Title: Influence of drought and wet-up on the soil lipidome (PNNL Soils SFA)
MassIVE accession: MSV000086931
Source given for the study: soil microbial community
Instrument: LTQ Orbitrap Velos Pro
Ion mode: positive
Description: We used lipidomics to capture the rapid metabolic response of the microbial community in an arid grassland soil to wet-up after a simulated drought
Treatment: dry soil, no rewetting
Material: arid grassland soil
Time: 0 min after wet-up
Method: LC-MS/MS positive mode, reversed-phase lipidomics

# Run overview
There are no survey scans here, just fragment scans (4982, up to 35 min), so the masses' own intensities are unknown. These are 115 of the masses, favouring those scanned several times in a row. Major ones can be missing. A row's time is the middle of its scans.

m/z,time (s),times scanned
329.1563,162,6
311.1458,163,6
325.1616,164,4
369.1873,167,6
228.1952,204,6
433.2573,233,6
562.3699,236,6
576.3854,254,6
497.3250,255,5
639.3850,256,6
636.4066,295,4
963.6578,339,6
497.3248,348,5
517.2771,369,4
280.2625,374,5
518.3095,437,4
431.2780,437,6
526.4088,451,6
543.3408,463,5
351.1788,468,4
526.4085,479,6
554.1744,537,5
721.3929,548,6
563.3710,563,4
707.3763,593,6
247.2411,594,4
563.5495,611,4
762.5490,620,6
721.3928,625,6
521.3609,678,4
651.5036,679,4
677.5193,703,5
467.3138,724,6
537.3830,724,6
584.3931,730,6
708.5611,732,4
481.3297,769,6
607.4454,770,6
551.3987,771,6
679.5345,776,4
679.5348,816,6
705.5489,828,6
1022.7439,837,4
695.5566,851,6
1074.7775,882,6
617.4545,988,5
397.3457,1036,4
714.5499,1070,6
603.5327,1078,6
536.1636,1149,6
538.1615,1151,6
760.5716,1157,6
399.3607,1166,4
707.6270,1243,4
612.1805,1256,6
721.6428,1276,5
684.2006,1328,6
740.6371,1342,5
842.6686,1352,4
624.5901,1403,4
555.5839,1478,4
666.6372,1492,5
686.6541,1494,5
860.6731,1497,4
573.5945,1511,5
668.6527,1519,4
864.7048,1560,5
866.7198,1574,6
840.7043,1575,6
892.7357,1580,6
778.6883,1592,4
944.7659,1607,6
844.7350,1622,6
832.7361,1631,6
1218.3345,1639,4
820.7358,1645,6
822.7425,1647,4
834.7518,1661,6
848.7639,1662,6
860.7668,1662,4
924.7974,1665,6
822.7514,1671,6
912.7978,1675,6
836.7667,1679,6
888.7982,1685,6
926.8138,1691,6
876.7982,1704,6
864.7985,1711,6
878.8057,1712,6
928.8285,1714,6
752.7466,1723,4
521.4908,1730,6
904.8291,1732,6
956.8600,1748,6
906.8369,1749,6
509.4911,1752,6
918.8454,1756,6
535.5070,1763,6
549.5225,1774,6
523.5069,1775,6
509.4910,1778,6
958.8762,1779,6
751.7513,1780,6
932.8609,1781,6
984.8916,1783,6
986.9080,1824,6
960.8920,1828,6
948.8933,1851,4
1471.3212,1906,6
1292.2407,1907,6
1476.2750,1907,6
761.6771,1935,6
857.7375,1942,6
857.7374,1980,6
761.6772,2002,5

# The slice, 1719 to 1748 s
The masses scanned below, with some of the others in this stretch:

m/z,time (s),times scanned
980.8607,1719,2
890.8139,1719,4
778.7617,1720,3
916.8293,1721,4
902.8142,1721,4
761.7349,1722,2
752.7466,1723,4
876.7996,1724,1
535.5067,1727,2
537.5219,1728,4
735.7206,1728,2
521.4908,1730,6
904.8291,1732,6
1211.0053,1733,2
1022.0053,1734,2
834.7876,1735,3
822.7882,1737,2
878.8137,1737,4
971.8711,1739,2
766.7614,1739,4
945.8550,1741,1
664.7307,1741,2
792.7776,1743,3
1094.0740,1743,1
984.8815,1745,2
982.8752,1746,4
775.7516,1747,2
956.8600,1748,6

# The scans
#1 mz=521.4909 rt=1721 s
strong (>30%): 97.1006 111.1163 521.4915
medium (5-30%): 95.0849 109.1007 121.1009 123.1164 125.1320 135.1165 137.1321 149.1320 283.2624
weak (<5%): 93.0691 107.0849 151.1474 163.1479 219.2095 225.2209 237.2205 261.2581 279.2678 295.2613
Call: Formula candidates: C34H65O3+, score 0.90. Under C34H65O3+: assigned product ions: 283.2624 C18H35O2+, 279.2678 C19H35O+, 163.1479 C12H19+, 151.1474 C11H19+, 149.1320 C11H17+, 137.1321 C10H17+, 135.1165 C10H15+, 125.1320 C9H17+, 123.1164 C9H15+, 121.1009 C9H13+, 111.1163 C8H15+, 109.1007 C8H13+, 107.0849 C8H11+, 97.1006 C7H13+, 95.0849 C7H11+.

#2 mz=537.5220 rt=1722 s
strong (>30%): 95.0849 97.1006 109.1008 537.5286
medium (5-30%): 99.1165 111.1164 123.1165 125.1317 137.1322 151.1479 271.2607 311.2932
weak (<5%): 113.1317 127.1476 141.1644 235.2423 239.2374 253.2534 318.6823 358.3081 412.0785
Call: Formula candidates: C35H69O3+, score 0.85. If right, neutral C35H68O3, [M+H]+. Under C35H69O3+: fragments: 311.2932 C20H39O2+, 235.2423 C17H31+, 151.1479 C11H19+, 137.1322 C10H17+, 127.1476 C9H19+, 125.1317 C9H17+, 123.1165 C9H15+, 113.1317 C8H17+, 111.1164 C8H15+, 109.1008 C8H13+, 99.1165 C7H15+, 97.1006 C7H13+, 95.0849 C7H11+.

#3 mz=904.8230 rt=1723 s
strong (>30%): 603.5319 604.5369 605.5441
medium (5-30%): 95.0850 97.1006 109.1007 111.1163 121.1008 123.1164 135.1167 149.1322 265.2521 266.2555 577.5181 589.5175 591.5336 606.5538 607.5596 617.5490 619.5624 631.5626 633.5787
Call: Tentative composition C57H108NO6+. The selected precursor is its M+2 isotope peak.

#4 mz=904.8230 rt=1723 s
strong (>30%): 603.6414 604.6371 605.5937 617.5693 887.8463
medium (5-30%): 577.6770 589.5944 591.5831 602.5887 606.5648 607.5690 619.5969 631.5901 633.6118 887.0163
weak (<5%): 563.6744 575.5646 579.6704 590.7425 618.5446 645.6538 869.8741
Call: Tentative composition C57H108NO6+. The selected precursor is its M+2 isotope peak.

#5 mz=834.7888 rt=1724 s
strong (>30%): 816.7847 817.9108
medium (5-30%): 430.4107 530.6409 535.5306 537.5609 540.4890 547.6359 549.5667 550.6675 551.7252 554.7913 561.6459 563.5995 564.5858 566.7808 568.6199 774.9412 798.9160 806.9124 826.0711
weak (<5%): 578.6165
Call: Likely formula C53H103NO5 ([M+H]+, ion C53H104NO5+).

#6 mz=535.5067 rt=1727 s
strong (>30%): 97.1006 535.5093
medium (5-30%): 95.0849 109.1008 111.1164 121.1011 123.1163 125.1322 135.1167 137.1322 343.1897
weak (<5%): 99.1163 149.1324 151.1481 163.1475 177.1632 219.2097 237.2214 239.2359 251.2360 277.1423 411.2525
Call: Formula candidates: C35H67O3+, score 0.77. Under C35H67O3+: peaks explained: 251.2360 C17H31O+, 239.2359 C16H31O+, 237.2214 C16H29O+, 219.2097 C16H27+, 177.1632 C13H21+, 163.1475 C12H19+, 151.1481 C11H19+, 149.1324 C11H17+, 137.1322 C10H17+, 135.1167 C10H15+, 125.1322 C9H17+, 123.1163 C9H15+, 121.1011 C9H13+, 111.1164 C8H15+, 109.1008 C8H13+, 99.1163 C7H15+, 97.1006 C7H13+, 95.0849 C7H11+.

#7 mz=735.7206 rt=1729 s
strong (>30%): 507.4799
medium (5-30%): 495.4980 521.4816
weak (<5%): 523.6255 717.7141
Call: Tentative composition C48H95O4+. A better scan would help confirm this.

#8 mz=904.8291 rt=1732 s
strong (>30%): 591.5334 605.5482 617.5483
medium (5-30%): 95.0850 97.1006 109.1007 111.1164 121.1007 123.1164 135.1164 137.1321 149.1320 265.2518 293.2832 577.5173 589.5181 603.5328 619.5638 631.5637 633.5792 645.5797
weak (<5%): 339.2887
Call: [M+NH4]+ of TG 54:2, C57H106O6 (rule-based lipid annotation).
Peaks:
  m/z 95.0850 C7H11+
  m/z 97.1006 C7H13+
  m/z 109.1007 C8H13+
  m/z 111.1164 C8H15+
  m/z 121.1007 C9H13+
  m/z 123.1164 C9H15+
  m/z 135.1164 C10H15+
  m/z 137.1321 C10H17+
  m/z 149.1320 C11H17+
  m/z 265.2518 C18H33O+
  m/z 293.2832 C20H37O+
  m/z 339.2887 C21H39O3+
  m/z 577.5173 C37H69O4+
  m/z 589.5181 C38H69O4+
  m/z 591.5334 C38H71O4+
  m/z 603.5328 C39H71O4+
  m/z 605.5482 C39H73O4+
  m/z 617.5483 C40H73O4+
  m/z 619.5638 C40H75O4+
  m/z 631.5637 C41H75O4+
  m/z 633.5792 C41H77O4+
  m/z 645.5797 C42H77O4+

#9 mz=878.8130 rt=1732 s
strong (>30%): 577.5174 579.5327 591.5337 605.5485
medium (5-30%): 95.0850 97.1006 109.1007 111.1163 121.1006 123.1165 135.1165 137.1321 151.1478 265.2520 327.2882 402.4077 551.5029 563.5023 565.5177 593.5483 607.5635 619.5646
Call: Lipid: TG 52:1 (C55H104O6, [M+NH4]+). Sum composition; the individual chains are not resolved.
Peaks:
  m/z 95.0850 C7H11+
  m/z 97.1006 C7H13+
  m/z 109.1007 C8H13+
  m/z 111.1163 C8H15+
  m/z 121.1006 C9H13+
  m/z 123.1165 C9H15+
  m/z 135.1165 C10H15+
  m/z 137.1321 C10H17+
  m/z 151.1478 C11H19+
  m/z 265.2520 C18H33O+
  m/z 327.2882 C20H39O3+
  m/z 402.4077 C28H52N+
  m/z 551.5029 C35H67O4+
  m/z 563.5023 C36H67O4+
  m/z 565.5177 C36H69O4+
  m/z 577.5174 C37H69O4+
  m/z 579.5327 C37H71O4+
  m/z 591.5337 C38H71O4+
  m/z 593.5483 C38H73O4+
  m/z 605.5485 C39H73O4+
  m/z 607.5635 C39H75O4+
  m/z 619.5646 C40H75O4+

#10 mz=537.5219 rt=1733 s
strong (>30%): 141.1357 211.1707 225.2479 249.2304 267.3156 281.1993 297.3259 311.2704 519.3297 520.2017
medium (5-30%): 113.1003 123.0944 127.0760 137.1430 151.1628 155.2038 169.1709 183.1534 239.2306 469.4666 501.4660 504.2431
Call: Tentative composition C35H69O3+. A better scan would help confirm this.

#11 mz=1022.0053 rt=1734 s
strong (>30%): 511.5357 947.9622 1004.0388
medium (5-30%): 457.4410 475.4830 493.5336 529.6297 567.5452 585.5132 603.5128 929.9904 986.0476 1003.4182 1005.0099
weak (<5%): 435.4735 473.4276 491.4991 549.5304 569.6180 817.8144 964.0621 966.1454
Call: Tentative composition C66H133O6+. A better scan would help confirm this. Some main peaks are unassigned, so the spectrum may be mixed.

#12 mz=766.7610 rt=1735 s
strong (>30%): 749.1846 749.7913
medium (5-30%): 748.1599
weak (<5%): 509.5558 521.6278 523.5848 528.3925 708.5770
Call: Tentative composition C49H100NO4+. A better scan would help confirm this.

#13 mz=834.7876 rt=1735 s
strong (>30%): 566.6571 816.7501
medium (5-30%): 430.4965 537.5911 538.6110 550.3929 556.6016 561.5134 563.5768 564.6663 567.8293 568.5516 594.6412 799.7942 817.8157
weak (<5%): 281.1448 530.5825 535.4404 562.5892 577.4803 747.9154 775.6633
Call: Tentative composition C53H104NO5+.

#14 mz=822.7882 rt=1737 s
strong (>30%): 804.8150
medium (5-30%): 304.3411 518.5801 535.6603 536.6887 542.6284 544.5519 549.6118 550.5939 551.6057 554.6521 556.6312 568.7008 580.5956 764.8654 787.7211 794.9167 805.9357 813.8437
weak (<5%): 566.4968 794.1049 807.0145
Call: Tentative composition C52H104NO5+. A better scan would help confirm this.

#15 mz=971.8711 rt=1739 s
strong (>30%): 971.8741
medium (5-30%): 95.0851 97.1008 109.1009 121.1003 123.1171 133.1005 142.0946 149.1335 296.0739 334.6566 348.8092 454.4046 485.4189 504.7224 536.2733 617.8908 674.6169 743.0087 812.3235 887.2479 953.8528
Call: Tentative composition C61H115N2O6+. This ion alone may not settle the call.
Peaks:
  m/z 95.0851 C7H11+
  m/z 97.1008 C7H13+
  m/z 109.1009 C8H13+
  m/z 121.1003 C9H13+
  m/z 123.1171 C9H15+
  m/z 133.1005 C10H13+
  m/z 454.4046 C31H52NO+
  m/z 485.4189 C29H57O5+
  m/z 971.8741 C61H115N2O6+ (precursor)

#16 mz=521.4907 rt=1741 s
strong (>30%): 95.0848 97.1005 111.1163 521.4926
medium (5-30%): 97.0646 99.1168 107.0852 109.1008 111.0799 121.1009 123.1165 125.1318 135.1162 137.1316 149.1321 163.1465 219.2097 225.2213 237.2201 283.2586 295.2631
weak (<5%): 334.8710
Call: Formula candidates: C34H65O3+, score 0.89. Under C34H65O3+: assigned ions: 295.2631 C19H35O2+, 237.2201 C16H29O+, 225.2213 C15H29O+, 219.2097 C16H27+, 149.1321 C11H17+, 137.1316 C10H17+, 135.1162 C10H15+, 125.1318 C9H17+, 123.1165 C9H15+, 121.1009 C9H13+, 111.1163 C8H15+, 111.0799 C7H11O+, 109.1008 C8H13+, 107.0852 C8H11+, 99.1168 C7H15+, 97.1005 C7H13+, 97.0646 C6H9O+, 95.0848 C7H11+.

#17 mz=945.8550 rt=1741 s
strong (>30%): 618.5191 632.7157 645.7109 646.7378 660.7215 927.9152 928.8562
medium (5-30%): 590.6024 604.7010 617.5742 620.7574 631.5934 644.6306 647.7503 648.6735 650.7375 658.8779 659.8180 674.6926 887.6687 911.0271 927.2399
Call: Composition C59H113N2O6+; not identified further. This ion alone may not settle the call.
Peaks:
  m/z 617.5742 C40H75NO3+•
  m/z 618.5191 C39H70O5+•
  m/z 644.6306 C43H82NO2+
  m/z 928.8562 C59H112N2O5+•

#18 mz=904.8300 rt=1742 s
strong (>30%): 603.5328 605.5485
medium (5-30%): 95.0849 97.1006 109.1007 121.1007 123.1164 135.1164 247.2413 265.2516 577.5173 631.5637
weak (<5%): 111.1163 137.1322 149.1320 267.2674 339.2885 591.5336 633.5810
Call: [M+NH4]+ of TG 54:2, C57H106O6 (rule-based lipid annotation).
Peaks:
  m/z 95.0849 C7H11+
  m/z 97.1006 C7H13+
  m/z 109.1007 C8H13+
  m/z 121.1007 C9H13+
  m/z 123.1164 C9H15+
  m/z 135.1164 C10H15+
  m/z 247.2413 C18H31+
  m/z 265.2516 C18H33O+
  m/z 577.5173 C37H69O4+
  m/z 603.5328 C39H71O4+
  m/z 605.5485 C39H73O4+
  m/z 631.5637 C41H75O4+
  m/z 633.5810 C41H77O4+

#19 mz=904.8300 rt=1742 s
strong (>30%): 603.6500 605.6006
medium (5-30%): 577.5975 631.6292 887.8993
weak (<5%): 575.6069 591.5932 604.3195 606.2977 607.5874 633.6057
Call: Composition C57H110NO6+; not identified further. A better scan would help confirm this.

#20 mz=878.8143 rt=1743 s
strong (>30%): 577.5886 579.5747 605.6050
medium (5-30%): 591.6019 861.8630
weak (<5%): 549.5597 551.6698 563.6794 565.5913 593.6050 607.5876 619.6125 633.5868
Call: Tentative composition C55H108NO6+.

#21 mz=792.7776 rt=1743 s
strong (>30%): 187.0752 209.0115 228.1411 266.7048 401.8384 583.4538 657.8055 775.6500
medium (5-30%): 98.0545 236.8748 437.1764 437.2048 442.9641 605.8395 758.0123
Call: Tentative composition C51H102NO4+. A better scan would help confirm this.

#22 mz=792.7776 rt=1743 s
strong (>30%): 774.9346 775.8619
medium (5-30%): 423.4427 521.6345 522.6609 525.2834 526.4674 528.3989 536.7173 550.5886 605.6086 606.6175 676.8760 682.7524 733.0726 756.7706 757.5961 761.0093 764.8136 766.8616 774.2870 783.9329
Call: Tentative composition C51H102NO4+. A better scan would help confirm this.

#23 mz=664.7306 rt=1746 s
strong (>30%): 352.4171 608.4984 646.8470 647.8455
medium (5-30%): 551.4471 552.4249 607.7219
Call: Likely inorganic or metal-containing ion. A better scan would help confirm this.

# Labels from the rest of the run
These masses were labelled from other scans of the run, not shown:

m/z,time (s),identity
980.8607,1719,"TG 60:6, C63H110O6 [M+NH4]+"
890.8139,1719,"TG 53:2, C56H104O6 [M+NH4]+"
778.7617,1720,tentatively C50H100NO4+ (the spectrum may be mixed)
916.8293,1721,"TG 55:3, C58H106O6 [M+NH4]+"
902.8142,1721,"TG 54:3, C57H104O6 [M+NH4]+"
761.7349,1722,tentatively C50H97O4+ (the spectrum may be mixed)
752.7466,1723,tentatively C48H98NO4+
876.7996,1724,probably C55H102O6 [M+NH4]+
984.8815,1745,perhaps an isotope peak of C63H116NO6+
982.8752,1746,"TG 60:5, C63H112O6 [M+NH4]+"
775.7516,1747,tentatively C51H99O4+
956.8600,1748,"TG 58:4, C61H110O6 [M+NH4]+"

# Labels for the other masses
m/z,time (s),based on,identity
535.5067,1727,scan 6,unknown
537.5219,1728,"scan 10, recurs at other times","tentatively C35H69O3+ (perhaps background, or a peak's tail)"
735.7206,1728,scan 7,tentatively C48H95O4+
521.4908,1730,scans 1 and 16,unknown
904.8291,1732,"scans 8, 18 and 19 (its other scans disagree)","TG 54:2, C57H106O6 [M+NH4]+"
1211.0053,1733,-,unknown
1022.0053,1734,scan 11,tentatively C66H133O6+ (the spectrum may be mixed)
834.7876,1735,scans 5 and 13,probably C53H103NO5 [M+H]+
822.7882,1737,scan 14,tentatively C52H104NO5+
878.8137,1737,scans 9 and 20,"TG 52:1, C55H104O6 [M+NH4]+"
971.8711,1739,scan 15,tentatively C61H115N2O6+
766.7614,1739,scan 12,tentatively C49H100NO4+
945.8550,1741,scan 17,probably C59H113N2O6+
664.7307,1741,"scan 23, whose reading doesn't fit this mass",unknown
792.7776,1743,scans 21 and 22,tentatively C51H102NO4+
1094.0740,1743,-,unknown